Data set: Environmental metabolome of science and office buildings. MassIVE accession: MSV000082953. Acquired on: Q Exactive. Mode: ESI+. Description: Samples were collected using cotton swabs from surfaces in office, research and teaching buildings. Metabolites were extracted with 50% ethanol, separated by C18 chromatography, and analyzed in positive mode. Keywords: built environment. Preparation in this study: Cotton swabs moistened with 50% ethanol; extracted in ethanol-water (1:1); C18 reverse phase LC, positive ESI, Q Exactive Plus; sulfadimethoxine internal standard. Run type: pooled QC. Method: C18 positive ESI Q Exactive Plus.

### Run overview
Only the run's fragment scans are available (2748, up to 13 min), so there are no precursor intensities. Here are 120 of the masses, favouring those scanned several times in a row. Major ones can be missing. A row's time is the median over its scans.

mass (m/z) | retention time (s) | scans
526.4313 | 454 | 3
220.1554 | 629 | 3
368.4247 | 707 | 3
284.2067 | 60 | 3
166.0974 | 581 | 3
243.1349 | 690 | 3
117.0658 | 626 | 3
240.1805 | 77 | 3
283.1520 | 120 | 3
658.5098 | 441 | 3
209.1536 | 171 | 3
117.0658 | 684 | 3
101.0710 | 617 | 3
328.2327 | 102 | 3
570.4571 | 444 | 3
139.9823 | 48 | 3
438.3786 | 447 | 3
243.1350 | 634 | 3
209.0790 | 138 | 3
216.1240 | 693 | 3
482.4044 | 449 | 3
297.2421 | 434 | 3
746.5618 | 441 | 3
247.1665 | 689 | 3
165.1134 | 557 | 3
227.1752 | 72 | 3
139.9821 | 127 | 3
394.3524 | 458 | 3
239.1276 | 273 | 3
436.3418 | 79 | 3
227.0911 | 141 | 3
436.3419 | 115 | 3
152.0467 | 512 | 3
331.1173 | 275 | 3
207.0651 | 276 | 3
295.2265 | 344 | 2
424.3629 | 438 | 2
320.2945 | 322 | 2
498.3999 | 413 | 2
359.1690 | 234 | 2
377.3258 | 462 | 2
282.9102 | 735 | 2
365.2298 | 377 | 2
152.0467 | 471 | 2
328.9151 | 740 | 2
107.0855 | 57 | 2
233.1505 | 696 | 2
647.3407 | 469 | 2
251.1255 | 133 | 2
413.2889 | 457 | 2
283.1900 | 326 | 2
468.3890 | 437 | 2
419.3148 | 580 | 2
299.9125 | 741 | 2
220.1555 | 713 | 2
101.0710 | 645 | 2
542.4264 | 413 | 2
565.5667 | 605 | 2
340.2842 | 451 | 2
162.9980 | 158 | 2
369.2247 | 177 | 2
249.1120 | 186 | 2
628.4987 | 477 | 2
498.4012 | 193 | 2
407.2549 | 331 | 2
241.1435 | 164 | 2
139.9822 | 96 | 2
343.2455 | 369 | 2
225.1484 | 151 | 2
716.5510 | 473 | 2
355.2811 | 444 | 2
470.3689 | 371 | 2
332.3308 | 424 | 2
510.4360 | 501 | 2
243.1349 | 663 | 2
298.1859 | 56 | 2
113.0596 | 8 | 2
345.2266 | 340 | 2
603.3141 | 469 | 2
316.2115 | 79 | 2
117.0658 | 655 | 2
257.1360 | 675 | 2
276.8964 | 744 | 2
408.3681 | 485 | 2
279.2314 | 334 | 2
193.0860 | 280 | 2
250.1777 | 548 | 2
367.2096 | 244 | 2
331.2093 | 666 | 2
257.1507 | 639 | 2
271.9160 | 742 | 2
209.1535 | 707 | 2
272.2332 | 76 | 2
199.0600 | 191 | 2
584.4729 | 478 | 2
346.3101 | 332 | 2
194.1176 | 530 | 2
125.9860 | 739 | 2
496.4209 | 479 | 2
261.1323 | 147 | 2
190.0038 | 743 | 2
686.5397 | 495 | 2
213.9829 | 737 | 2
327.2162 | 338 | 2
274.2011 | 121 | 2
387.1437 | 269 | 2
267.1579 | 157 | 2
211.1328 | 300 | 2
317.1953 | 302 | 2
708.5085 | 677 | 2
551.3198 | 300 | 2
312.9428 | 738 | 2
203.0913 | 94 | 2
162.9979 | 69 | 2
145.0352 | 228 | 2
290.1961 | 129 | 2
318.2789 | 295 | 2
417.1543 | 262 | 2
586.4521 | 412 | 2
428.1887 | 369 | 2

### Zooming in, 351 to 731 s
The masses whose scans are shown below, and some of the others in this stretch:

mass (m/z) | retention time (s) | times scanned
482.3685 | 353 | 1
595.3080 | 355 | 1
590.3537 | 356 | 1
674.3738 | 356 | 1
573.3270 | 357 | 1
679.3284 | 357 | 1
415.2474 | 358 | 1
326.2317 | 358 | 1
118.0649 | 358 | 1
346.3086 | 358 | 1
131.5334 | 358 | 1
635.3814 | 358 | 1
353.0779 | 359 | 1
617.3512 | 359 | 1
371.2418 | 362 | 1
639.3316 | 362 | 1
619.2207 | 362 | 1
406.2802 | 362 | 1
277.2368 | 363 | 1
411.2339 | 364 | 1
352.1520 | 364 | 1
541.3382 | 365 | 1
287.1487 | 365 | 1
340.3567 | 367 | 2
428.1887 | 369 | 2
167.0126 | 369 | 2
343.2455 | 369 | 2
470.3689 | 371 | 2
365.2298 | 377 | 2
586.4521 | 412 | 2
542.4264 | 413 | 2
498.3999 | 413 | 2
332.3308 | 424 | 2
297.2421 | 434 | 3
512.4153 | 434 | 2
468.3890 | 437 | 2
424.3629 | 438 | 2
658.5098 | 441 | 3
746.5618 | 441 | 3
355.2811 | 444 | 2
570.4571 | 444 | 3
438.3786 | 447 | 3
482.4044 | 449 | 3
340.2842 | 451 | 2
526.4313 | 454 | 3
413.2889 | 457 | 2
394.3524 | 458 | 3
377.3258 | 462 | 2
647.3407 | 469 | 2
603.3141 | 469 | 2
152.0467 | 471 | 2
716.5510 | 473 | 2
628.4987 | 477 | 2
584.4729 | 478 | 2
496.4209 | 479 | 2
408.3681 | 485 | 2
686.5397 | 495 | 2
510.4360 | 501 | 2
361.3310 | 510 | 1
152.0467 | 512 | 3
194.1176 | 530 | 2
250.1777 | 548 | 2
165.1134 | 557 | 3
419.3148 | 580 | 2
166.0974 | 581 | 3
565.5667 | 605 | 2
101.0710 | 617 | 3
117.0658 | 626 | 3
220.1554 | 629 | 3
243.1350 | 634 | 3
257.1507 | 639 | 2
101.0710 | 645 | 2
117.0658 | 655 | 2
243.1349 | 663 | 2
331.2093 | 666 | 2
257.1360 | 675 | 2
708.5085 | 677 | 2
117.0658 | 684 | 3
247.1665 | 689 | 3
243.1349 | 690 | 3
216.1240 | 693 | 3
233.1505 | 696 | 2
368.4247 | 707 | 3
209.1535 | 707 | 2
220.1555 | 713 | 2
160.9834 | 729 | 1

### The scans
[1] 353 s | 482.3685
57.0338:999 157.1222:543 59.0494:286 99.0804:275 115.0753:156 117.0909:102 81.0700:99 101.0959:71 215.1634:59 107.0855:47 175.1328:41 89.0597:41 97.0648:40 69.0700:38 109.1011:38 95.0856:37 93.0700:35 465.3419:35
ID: C24H52NO8+; most likely C24H48O8 as [M+NH4]+. No structure assigned. Confidence 0.87.
Chance of each structure for C24H48O8 [M+NH4]+: C=CCOCC(C)OCC(C)OCC(C)OCC(C)OCC(C)OCC(C)OCC(C)O (in silico): 0.10 | 1,5,9,13,17,21,25,29-octaoxacyclodotriacontane, C1COCCCOCCCOCCCOCCCOCCCOCCCOCCCOC1: 0.08 | none of these: 0.82
Assigned peaks: 57.0338 C3H5O+ | 59.0494 C3H7O+ | 81.0700 C6H9+ | 89.0597 C4H9O2+ | 97.0648 C6H9O+ | 99.0804 C6H11O+ | 101.0959 C6H13O+ | 107.0855 C8H11+ | 115.0753 C6H11O2+ | 117.0909 C6H13O2+ | 157.1222 C9H17O2+ | 175.1328 C9H19O3+ | 215.1634 C12H23O3+

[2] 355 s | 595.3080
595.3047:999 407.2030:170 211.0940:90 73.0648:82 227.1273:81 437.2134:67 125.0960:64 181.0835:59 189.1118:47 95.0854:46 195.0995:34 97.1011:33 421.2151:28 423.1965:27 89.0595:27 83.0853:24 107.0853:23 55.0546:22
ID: Fragments with one fitting formula: 125.0960 C8H13O+, 107.0853 C8H11+, 97.1011 C7H13+, 95.0854 C7H11+, 89.0595 C4H9O2+, 83.0853 C6H11+, 73.0648 C4H9O+, 55.0546 C4H7+. Formula: undetermined. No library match.

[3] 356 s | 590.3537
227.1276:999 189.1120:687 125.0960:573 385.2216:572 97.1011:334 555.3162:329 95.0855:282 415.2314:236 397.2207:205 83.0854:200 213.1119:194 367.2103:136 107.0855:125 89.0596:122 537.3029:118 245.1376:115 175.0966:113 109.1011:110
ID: Ion formula probably C29H52NO11+.
Assigned peaks: 83.0854 C6H11+ | 89.0596 C4H9O2+ | 95.0855 C7H11+ | 97.1011 C7H13+ | 107.0855 C8H11+ | 109.1011 C8H13+ | 125.0960 C8H13O+ | 175.0966 C8H15O4+ | 189.1120 C9H17O4+ | 213.1119 C11H17O4+ | 227.1276 C12H19O4+ | 245.1376 C12H21O5+ | 367.2103 C20H31O6+ | 385.2216 C20H33O7+ | 397.2207 C21H33O7+ | 415.2314 C21H35O8+ | 555.3162 C29H47O10+ (loss of H2O + NH3)

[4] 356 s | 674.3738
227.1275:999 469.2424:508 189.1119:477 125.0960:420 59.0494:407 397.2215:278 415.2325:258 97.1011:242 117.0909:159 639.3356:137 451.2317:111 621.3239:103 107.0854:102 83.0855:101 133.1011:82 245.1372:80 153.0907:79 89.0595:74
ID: The ion is C33H56NO13+. Another ion of the same compound would help confirm this. Confidence 0.91.
Assigned peaks: 59.0494 C3H7O+ | 83.0855 C6H11+ | 89.0595 C4H9O2+ | 97.1011 C7H13+ | 107.0854 C8H11+ | 117.0909 C6H13O2+ | 125.0960 C8H13O+ | 133.1011 C10H13+ | 153.0907 C9H13O2+ | 189.1119 C9H17O4+ | 227.1275 C12H19O4+ | 245.1372 C12H21O5+ | 397.2215 C21H33O7+ | 415.2325 C21H35O8+ | 451.2317 C24H35O8+ | 469.2424 C24H37O9+ | 639.3356 C33H51O12+ (loss of H2O + NH3)

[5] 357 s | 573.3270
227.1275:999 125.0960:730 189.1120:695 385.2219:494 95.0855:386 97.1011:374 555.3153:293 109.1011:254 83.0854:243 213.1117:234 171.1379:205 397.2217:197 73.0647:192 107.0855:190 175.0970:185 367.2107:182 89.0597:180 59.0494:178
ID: Precursor loses H2O to 555.3153. Tentative formulas, best first: C29H49O11+ 0.87; C30H45N4O7+ 0.08. Assuming C29H49O11+: assigned ions: 555.3153 C29H47O10+, 397.2217 C21H33O7+, 385.2219 C20H33O7+, 367.2107 C20H31O6+, 227.1275 C12H19O4+, 213.1117 C11H17O4+, 189.1120 C9H17O4+, 175.0970 C8H15O4+, 171.1379 C10H19O2+, 125.0960 C8H13O+, 109.1011 C8H13+, 107.0855 C8H11+, 97.1011 C7H13+, 95.0855 C7H11+, 89.0597 C4H9O2+, 83.0854 C6H11+, 73.0647 C4H9O+, 59.0494 C3H7O+. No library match.

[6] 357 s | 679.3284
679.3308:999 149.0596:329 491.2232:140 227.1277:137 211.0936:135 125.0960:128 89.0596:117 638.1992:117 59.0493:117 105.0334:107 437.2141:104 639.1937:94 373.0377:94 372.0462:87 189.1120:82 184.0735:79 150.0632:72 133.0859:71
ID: C33H52NaO13+; most likely C33H52O13 as [M+Na]+. No structure assigned. Another ion of the same compound would help confirm this. Confidence 0.84.
Assigned peaks: 59.0493 C3H7O+ | 89.0596 C4H9O2+ | 105.0334 C7H5O+ | 125.0960 C8H13O+ | 133.0859 C6H13O3+ | 149.0596 C9H9O2+ | 189.1120 C9H17O4+ | 211.0936 C9H16NaO4+ | 227.1277 C12H19O4+ | 373.0377 C12H14NaO12+ | 437.2141 C21H34NaO8+ | 679.3308 C33H52NaO13+ precursor

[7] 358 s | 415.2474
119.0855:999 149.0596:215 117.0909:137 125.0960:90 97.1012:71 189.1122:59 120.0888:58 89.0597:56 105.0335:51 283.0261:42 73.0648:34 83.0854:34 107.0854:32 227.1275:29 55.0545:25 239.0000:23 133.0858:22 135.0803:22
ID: Tentative formulas, best first: C25H35O5+ 0.81. Assuming C25H35O5+: fragments: 189.1122 C9H17O4+, 149.0596 C9H9O2+, 125.0960 C8H13O+, 119.0855 C9H11+, 117.0909 C6H13O2+, 105.0335 C7H5O+, 97.1012 C7H13+. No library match.

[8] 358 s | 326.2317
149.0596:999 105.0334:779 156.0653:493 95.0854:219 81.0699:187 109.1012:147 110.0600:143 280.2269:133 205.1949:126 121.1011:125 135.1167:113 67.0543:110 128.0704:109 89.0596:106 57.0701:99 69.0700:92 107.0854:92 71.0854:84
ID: A weak lead: FA 16:2;O amide of glycine, C18H31NO4, [M+H]+. Confidence 0.51.
Assigned peaks: 57.0701 C4H9+ | 67.0543 C5H7+ | 69.0700 C5H9+ | 71.0854 C5H11+ | 81.0699 C6H9+ | 95.0854 C7H11+ | 105.0334 C7H5O+ | 107.0854 C8H11+ | 109.1012 C8H13+ | 110.0600 C6H8NO+ | 121.1011 C9H13+ | 128.0704 C6H10NO2+ | 135.1167 C10H15+ | 149.0596 C9H9O2+ | 156.0653 C7H10NO3+ | 205.1949 C15H25+ | 280.2269 C17H30NO2+ (loss of CH2O2)

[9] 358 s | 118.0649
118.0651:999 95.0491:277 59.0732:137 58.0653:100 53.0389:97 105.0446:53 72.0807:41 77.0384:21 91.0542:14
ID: The ion is C8H8N+.

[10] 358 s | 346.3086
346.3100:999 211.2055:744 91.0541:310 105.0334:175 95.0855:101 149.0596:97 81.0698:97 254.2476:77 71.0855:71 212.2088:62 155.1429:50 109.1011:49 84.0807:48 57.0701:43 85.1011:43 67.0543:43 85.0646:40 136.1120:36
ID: C23H40NO+; most likely C23H40NO as [M]+. No structure assigned. Confidence 0.75.
Chance of each structure for C23H40NO [M]+: CCCCCCCCCC(=O)CCCC[N+](C)(C)Cc1ccccc1 (in silico): 0.19 | none of these: 0.81
Assigned peaks: 57.0701 C4H9+ | 67.0543 C5H7+ | 71.0855 C5H11+ | 81.0698 C6H9+ | 84.0807 C5H10N+ | 85.0646 C5H9O+ | 85.1011 C6H13+ | 91.0541 C7H7+ | 95.0855 C7H11+ | 105.0334 C7H5O+ | 109.1011 C8H13+ | 136.1120 C9H14N+ | 155.1429 C10H19O+ | 211.2055 C14H27O+ | 254.2476 C16H32NO+ (loss of C7H8) | 346.3100 C23H40NO+ precursor

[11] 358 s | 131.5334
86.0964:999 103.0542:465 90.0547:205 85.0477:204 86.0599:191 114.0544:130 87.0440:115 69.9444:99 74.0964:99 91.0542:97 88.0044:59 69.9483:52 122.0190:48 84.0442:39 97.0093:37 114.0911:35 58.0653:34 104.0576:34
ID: Formula: undetermined. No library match.

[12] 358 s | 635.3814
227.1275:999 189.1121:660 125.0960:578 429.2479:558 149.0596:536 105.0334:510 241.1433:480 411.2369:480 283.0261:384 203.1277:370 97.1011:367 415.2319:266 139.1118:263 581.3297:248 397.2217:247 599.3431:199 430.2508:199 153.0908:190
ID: Ion formula probably C31H56NO12+. What was isolated is the M+1 isotope of that ion. Confidence 0.54.

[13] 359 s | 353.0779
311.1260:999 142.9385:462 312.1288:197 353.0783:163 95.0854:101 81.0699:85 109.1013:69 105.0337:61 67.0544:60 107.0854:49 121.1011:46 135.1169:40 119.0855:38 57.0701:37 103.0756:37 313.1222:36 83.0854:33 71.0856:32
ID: Ion formula probably C18H18KO5+. A better scan would help confirm this. Some main peaks are unassigned, so the spectrum may be mixed.

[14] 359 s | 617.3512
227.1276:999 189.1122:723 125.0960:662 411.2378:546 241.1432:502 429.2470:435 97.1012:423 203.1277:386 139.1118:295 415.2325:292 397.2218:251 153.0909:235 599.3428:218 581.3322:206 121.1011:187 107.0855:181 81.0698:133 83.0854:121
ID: Ion formula probably C31H53O12+.
Assigned peaks: 81.0698 C6H9+ | 83.0854 C6H11+ | 97.1012 C7H13+ | 107.0855 C8H11+ | 121.1011 C9H13+ | 125.0960 C8H13O+ | 139.1118 C9H15O+ | 153.0909 C9H13O2+ | 189.1122 C9H17O4+ | 203.1277 C10H19O4+ | 227.1276 C12H19O4+ | 241.1432 C13H21O4+ | 397.2218 C21H33O7+ | 411.2378 C22H35O7+ | 415.2325 C21H35O8+ | 429.2470 C22H37O8+ | 581.3322 C31H49O10+ (loss of 2 H2O) | 599.3428 C31H51O11+ (loss of H2O)

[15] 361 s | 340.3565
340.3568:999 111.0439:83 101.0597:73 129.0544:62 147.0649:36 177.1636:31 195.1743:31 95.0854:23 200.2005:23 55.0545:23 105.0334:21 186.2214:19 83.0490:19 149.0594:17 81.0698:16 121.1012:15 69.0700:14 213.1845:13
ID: The ion is C22H46NO+. A better scan would help confirm this.

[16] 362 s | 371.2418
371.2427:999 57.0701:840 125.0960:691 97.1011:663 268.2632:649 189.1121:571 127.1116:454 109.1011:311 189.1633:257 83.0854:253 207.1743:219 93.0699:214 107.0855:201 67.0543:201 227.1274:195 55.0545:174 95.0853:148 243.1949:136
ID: Ion formula probably C20H35O6+. Confidence 0.88.
Assigned peaks: 55.0545 C4H7+ | 57.0701 C4H9+ | 67.0543 C5H7+ | 83.0854 C6H11+ | 93.0699 C7H9+ | 95.0853 C7H11+ | 97.1011 C7H13+ | 107.0855 C8H11+ | 109.1011 C8H13+ | 125.0960 C8H13O+ | 127.1116 C8H15O+ | 189.1121 C9H17O4+ | 189.1633 C14H21+ | 207.1743 C14H23O+ | 227.1274 C12H19O4+ | 243.1949 C14H27O3+ | 371.2427 C20H35O6+ precursor

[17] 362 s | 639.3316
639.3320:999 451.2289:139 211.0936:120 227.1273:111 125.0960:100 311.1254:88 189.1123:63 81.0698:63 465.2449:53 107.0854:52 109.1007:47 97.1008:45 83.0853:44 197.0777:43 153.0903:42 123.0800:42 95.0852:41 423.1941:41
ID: Ion formula probably C31H52NaO12+.
Assigned peaks: 81.0698 C6H9+ | 83.0853 C6H11+ | 95.0852 C7H11+ | 97.1008 C7H13+ | 107.0854 C8H11+ | 109.1007 C8H13+ | 123.0800 C8H11O+ | 125.0960 C8H13O+ | 153.0903 C9H13O2+ | 189.1123 C9H17O4+ | 197.0777 C8H14NaO4+ | 211.0936 C9H16NaO4+ | 227.1273 C12H19O4+ | 451.2289 C22H36NaO8+ | 465.2449 C23H38NaO8+ | 639.3320 C31H52NaO12+ precursor

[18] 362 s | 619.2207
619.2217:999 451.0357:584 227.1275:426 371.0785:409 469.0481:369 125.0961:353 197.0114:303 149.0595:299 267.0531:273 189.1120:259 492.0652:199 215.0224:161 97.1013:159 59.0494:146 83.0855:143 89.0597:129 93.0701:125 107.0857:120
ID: Fragments with one fitting formula: 125.0961 C8H13O+, 107.0857 C8H11+, 97.1013 C7H13+, 93.0701 C7H9+, 89.0597 C4H9O2+, 83.0855 C6H11+, 59.0494 C3H7O+. Formula: undetermined. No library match.

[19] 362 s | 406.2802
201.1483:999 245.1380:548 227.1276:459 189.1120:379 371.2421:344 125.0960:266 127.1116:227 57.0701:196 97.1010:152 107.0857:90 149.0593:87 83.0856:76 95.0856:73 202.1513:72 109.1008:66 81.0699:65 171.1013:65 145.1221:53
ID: Ion formula probably C20H40NO7+.
Assigned peaks: 57.0701 C4H9+ | 81.0699 C6H9+ | 83.0856 C6H11+ | 95.0856 C7H11+ | 97.1010 C7H13+ | 107.0857 C8H11+ | 109.1008 C8H13+ | 125.0960 C8H13O+ | 127.1116 C8H15O+ | 145.1221 C8H17O2+ | 149.0593 C9H9O2+ | 171.1013 C9H15O3+ | 189.1120 C9H17O4+ | 201.1483 C11H21O3+ | 245.1380 C12H21O5+ | 371.2421 C20H35O6+ (loss of H2O + NH3)

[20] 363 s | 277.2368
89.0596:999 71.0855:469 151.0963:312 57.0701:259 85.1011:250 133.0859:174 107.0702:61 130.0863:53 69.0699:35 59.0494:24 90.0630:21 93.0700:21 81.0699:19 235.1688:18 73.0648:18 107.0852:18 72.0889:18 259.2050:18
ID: Tentatively 2-[2-(2-nonoxyethoxy)ethoxy]ethanol, CCCCCCCCCOCCOCCOCCO (C15H32O4, [M+H]+). Confidence 0.64. Likely class: Organooxygen compounds.
Chance of each structure for C15H32O4 [M+H]+: 2-[2-(2-nonoxyethoxy)ethoxy]ethanol, CCCCCCCCCOCCOCCOCCO: 0.64 | none of these: 0.36
Assigned peaks: 57.0701 C4H9+ | 71.0855 C5H11+ | 85.1011 C6H13+ | 107.0702 C4H11O3+ | 151.0963 C6H15O4+

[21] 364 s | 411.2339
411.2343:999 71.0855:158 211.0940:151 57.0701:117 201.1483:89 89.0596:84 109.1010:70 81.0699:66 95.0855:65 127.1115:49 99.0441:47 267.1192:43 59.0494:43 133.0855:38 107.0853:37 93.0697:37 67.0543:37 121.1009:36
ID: Ion formula probably C20H36NaO7+.
Assigned peaks: 57.0701 C4H9+ | 59.0494 C3H7O+ | 67.0543 C5H7+ | 71.0855 C5H11+ | 81.0699 C6H9+ | 89.0596 C4H9O2+ | 93.0697 C7H9+ | 95.0855 C7H11+ | 99.0441 C5H7O2+ | 107.0853 C8H11+ | 109.1010 C8H13+ | 121.1009 C9H13+ | 127.1115 C8H15O+ | 133.0855 C6H13O3+ | 201.1483 C11H21O3+ | 211.0940 C9H16NaO4+ | 267.1192 C12H20NaO5+ | 411.2343 C20H36NaO7+ precursor

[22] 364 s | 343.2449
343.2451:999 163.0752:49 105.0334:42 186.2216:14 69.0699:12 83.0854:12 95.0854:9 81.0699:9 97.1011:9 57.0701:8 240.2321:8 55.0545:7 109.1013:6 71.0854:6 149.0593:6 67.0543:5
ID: The ion is C17H36NaO5+. Another ion of the same compound would help confirm this.

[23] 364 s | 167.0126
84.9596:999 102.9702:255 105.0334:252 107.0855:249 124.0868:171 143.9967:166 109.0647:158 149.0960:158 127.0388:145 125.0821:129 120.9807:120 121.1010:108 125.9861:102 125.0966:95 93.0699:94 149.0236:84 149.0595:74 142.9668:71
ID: Probably not a sample metabolite as such: calcium adduct ion, CaC5H7N2O2+. A better scan would help confirm this. Confidence 0.87.

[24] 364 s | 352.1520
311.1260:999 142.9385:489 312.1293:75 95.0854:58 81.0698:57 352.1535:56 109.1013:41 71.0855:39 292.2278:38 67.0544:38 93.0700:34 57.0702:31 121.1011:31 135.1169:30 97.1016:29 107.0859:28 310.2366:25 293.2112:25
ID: Fragments with one fitting formula: 95.0854 C7H11+, 81.0698 C6H9+. Formula: undetermined. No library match.

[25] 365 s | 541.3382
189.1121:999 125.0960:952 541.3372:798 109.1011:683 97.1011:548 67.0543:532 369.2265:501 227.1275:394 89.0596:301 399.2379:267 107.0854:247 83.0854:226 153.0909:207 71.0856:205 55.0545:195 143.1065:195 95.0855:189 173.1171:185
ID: Ion formula probably C29H49O9+. A better scan would help confirm this. Confidence 0.71.
Assigned peaks: 55.0545 C4H7+ | 67.0543 C5H7+ | 71.0856 C5H11+ | 83.0854 C6H11+ | 89.0596 C4H9O2+ | 95.0855 C7H11+ | 97.1011 C7H13+ | 107.0854 C8H11+ | 109.1011 C8H13+ | 125.0960 C8H13O+ | 143.1065 C8H15O2+ | 153.0909 C9H13O2+ | 173.1171 C9H17O3+ | 189.1121 C9H17O4+ | 227.1275 C12H19O4+ | 369.2265 C20H33O6+ | 399.2379 C21H35O7+ | 541.3372 C29H49O9+ precursor

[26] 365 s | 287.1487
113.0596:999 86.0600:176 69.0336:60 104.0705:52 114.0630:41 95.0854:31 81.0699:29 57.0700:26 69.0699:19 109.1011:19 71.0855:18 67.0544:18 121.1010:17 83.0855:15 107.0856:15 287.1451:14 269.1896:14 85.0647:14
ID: Tentatively C=C(C)C(=O)OCCOCCOCCOC(=O)C(=C)C (C14H22O6, [M+H]+). Confidence 0.63.
Chance of each structure for C14H22O6 [M+H]+: C=C(C)C(=O)OCCOCCOCCOC(=O)C(=C)C: 0.63 | none of these: 0.37
Assigned peaks: 69.0336 C4H5O+ | 113.0596 C6H9O2+

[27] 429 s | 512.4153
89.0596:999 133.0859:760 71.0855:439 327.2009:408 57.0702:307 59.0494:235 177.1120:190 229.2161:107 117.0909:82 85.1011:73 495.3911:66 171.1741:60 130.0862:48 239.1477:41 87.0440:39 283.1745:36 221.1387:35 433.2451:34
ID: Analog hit: Polidocanol | CCCCCCCCCCCCOCCOCCOCCOCCOCCOCCOCCOCCOCCO | [M+NH4]+ | delta -88.0524 | -C4H8O2. (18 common, 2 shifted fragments) That gives C26H54O8 ([M+NH4]+). The formula is firmer than the structure.
Assigned peaks: 57.0702 C4H9+ | 71.0855 C5H11+ | 85.1011 C6H13+ | 87.0440 C4H7O2+ | 89.0596 C4H9O2+ | 117.0909 C6H13O2+ | 133.0859 C6H13O3+ | 177.1120 C8H17O4+ | 221.1387 C10H21O5+ | 283.1745 C12H27O7+ | 327.2009 C14H31O8+

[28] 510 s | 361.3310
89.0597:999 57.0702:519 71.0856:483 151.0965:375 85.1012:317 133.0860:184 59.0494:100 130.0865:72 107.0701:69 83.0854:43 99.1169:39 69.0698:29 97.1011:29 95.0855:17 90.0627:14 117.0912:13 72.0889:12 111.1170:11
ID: The ion is C21H45O4+. Confidence 0.99. Likely class: Organooxygen compounds.
Assigned peaks: 57.0702 C4H9+ | 59.0494 C3H7O+ | 71.0856 C5H11+ | 83.0854 C6H11+ | 85.1012 C6H13+ | 107.0701 C4H11O3+ | 151.0965 C6H15O4+

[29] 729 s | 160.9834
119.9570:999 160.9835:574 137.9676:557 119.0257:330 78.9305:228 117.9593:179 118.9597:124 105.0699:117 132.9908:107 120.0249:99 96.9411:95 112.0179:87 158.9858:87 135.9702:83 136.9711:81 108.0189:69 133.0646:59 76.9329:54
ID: Likely inorganic or metal-containing ion. A better scan would help confirm this. Confidence 0.78.

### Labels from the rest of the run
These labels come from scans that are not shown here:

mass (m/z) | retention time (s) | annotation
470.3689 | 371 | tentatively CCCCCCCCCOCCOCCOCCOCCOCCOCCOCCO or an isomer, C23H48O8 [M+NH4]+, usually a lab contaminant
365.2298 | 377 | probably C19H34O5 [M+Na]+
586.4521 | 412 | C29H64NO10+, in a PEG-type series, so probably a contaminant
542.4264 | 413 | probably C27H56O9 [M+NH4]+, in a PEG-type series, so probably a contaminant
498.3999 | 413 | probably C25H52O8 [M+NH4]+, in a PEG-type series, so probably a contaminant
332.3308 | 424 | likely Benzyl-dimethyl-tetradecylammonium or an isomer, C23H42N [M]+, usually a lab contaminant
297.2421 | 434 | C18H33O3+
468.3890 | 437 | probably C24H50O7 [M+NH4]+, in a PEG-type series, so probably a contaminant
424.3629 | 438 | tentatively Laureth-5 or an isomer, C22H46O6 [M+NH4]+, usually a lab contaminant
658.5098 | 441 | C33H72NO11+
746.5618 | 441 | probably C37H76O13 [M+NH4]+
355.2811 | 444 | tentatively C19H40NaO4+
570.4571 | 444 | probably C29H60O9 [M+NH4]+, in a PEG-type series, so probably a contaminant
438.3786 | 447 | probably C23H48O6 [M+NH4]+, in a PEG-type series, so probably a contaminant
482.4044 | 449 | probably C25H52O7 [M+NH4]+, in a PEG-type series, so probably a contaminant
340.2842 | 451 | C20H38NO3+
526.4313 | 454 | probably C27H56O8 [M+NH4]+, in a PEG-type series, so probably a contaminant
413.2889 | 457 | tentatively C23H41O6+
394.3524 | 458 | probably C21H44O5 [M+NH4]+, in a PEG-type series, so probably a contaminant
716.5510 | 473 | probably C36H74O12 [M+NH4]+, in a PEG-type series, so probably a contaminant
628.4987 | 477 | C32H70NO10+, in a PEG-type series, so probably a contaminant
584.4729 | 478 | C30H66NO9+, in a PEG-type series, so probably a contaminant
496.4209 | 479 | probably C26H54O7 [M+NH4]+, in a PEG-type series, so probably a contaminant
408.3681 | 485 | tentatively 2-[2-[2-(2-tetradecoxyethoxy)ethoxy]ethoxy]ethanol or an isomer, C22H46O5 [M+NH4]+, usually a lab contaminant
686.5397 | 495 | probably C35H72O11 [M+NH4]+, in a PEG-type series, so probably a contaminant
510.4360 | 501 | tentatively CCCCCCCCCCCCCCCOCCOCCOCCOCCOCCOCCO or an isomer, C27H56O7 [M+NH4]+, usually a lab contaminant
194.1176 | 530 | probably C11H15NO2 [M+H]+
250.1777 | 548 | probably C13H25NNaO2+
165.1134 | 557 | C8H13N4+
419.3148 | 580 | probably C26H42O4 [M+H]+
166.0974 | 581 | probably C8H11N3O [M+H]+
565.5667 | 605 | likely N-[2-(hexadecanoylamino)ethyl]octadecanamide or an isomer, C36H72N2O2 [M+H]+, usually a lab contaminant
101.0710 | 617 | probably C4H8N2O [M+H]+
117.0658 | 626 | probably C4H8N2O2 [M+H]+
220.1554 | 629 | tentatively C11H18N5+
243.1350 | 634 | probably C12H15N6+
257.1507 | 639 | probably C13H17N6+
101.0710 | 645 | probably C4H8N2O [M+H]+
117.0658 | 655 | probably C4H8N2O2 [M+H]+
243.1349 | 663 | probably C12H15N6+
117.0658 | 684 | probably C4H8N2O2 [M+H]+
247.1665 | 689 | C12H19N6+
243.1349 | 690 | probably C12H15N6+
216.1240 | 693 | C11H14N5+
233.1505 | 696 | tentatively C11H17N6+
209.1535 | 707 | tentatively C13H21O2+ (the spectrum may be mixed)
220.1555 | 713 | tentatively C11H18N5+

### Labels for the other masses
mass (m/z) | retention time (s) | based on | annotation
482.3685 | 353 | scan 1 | probably C24H48O8 [M+NH4]+
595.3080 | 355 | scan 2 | no label
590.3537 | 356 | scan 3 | tentatively C29H52NO11+
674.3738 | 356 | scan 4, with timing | probably [M+NH4]+ of the molecule that gives 679.3284 (C33H52O13)
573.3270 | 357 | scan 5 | no label
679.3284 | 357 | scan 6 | probably C33H52O13 [M+Na]+
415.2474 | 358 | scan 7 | no label
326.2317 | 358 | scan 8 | tentatively FA 16:2;O amide of glycine, C18H31NO4 [M+H]+
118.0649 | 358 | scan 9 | probably C8H8N+
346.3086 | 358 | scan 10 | probably C23H40NO [M]+
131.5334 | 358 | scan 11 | no label
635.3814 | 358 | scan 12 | perhaps an isotope peak of C31H56NO12+
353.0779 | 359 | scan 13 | tentatively C18H18KO5+ (the spectrum may be mixed)
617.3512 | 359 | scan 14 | tentatively C31H53O12+
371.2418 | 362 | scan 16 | tentatively C20H35O6+
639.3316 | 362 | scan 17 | tentatively C31H52NaO12+
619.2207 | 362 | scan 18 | no label
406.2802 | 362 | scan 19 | tentatively C20H40NO7+
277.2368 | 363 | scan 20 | tentatively 2-[2-(2-nonoxyethoxy)ethoxy]ethanol, C15H32O4 [M+H]+, usually a lab contaminant
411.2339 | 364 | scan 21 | tentatively C20H36NaO7+
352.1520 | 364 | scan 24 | no label
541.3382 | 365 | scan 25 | tentatively C29H49O9+
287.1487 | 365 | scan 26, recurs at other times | tentatively C=C(C)C(=O)OCCOCCOCCOC(=O)C(=C)C, C14H22O6 [M+H]+, usually a lab contaminant (perhaps background, or a peak's tail)
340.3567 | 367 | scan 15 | probably C22H46NO+
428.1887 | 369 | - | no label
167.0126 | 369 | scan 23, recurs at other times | probably a calcium adduct ion (perhaps background, or a peak's tail)
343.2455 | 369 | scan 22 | probably C17H36NaO5+
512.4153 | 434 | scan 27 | probably C26H54O8 [M+NH4]+, in a PEG-type series, so probably a contaminant
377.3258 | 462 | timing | probably [M+H]+ of the molecule that gives 394.3524 (C21H44O5), in a PEG-type series, so probably a contaminant
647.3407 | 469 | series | likely an ethoxylated polymer, one of a series with steps of C2H4O
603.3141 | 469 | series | likely an ethoxylated polymer, one of a series with steps of C2H4O
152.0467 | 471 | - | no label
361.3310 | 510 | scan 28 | C21H45O4+
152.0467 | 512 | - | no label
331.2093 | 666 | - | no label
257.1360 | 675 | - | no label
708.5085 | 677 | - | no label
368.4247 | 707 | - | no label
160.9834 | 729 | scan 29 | probably an inorganic or metal-containing ion

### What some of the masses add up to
- At 357 s, 2 masses probably come from one molecule, C33H52O13: 679.3284 [M+Na]+ and 674.3738 [M+NH4]+.
- At 458 s, 2 masses probably come from one molecule, C21H44O5, in a PEG-type series, so probably a contaminant: 394.3524 [M+NH4]+ and 377.3258 [M+H]+.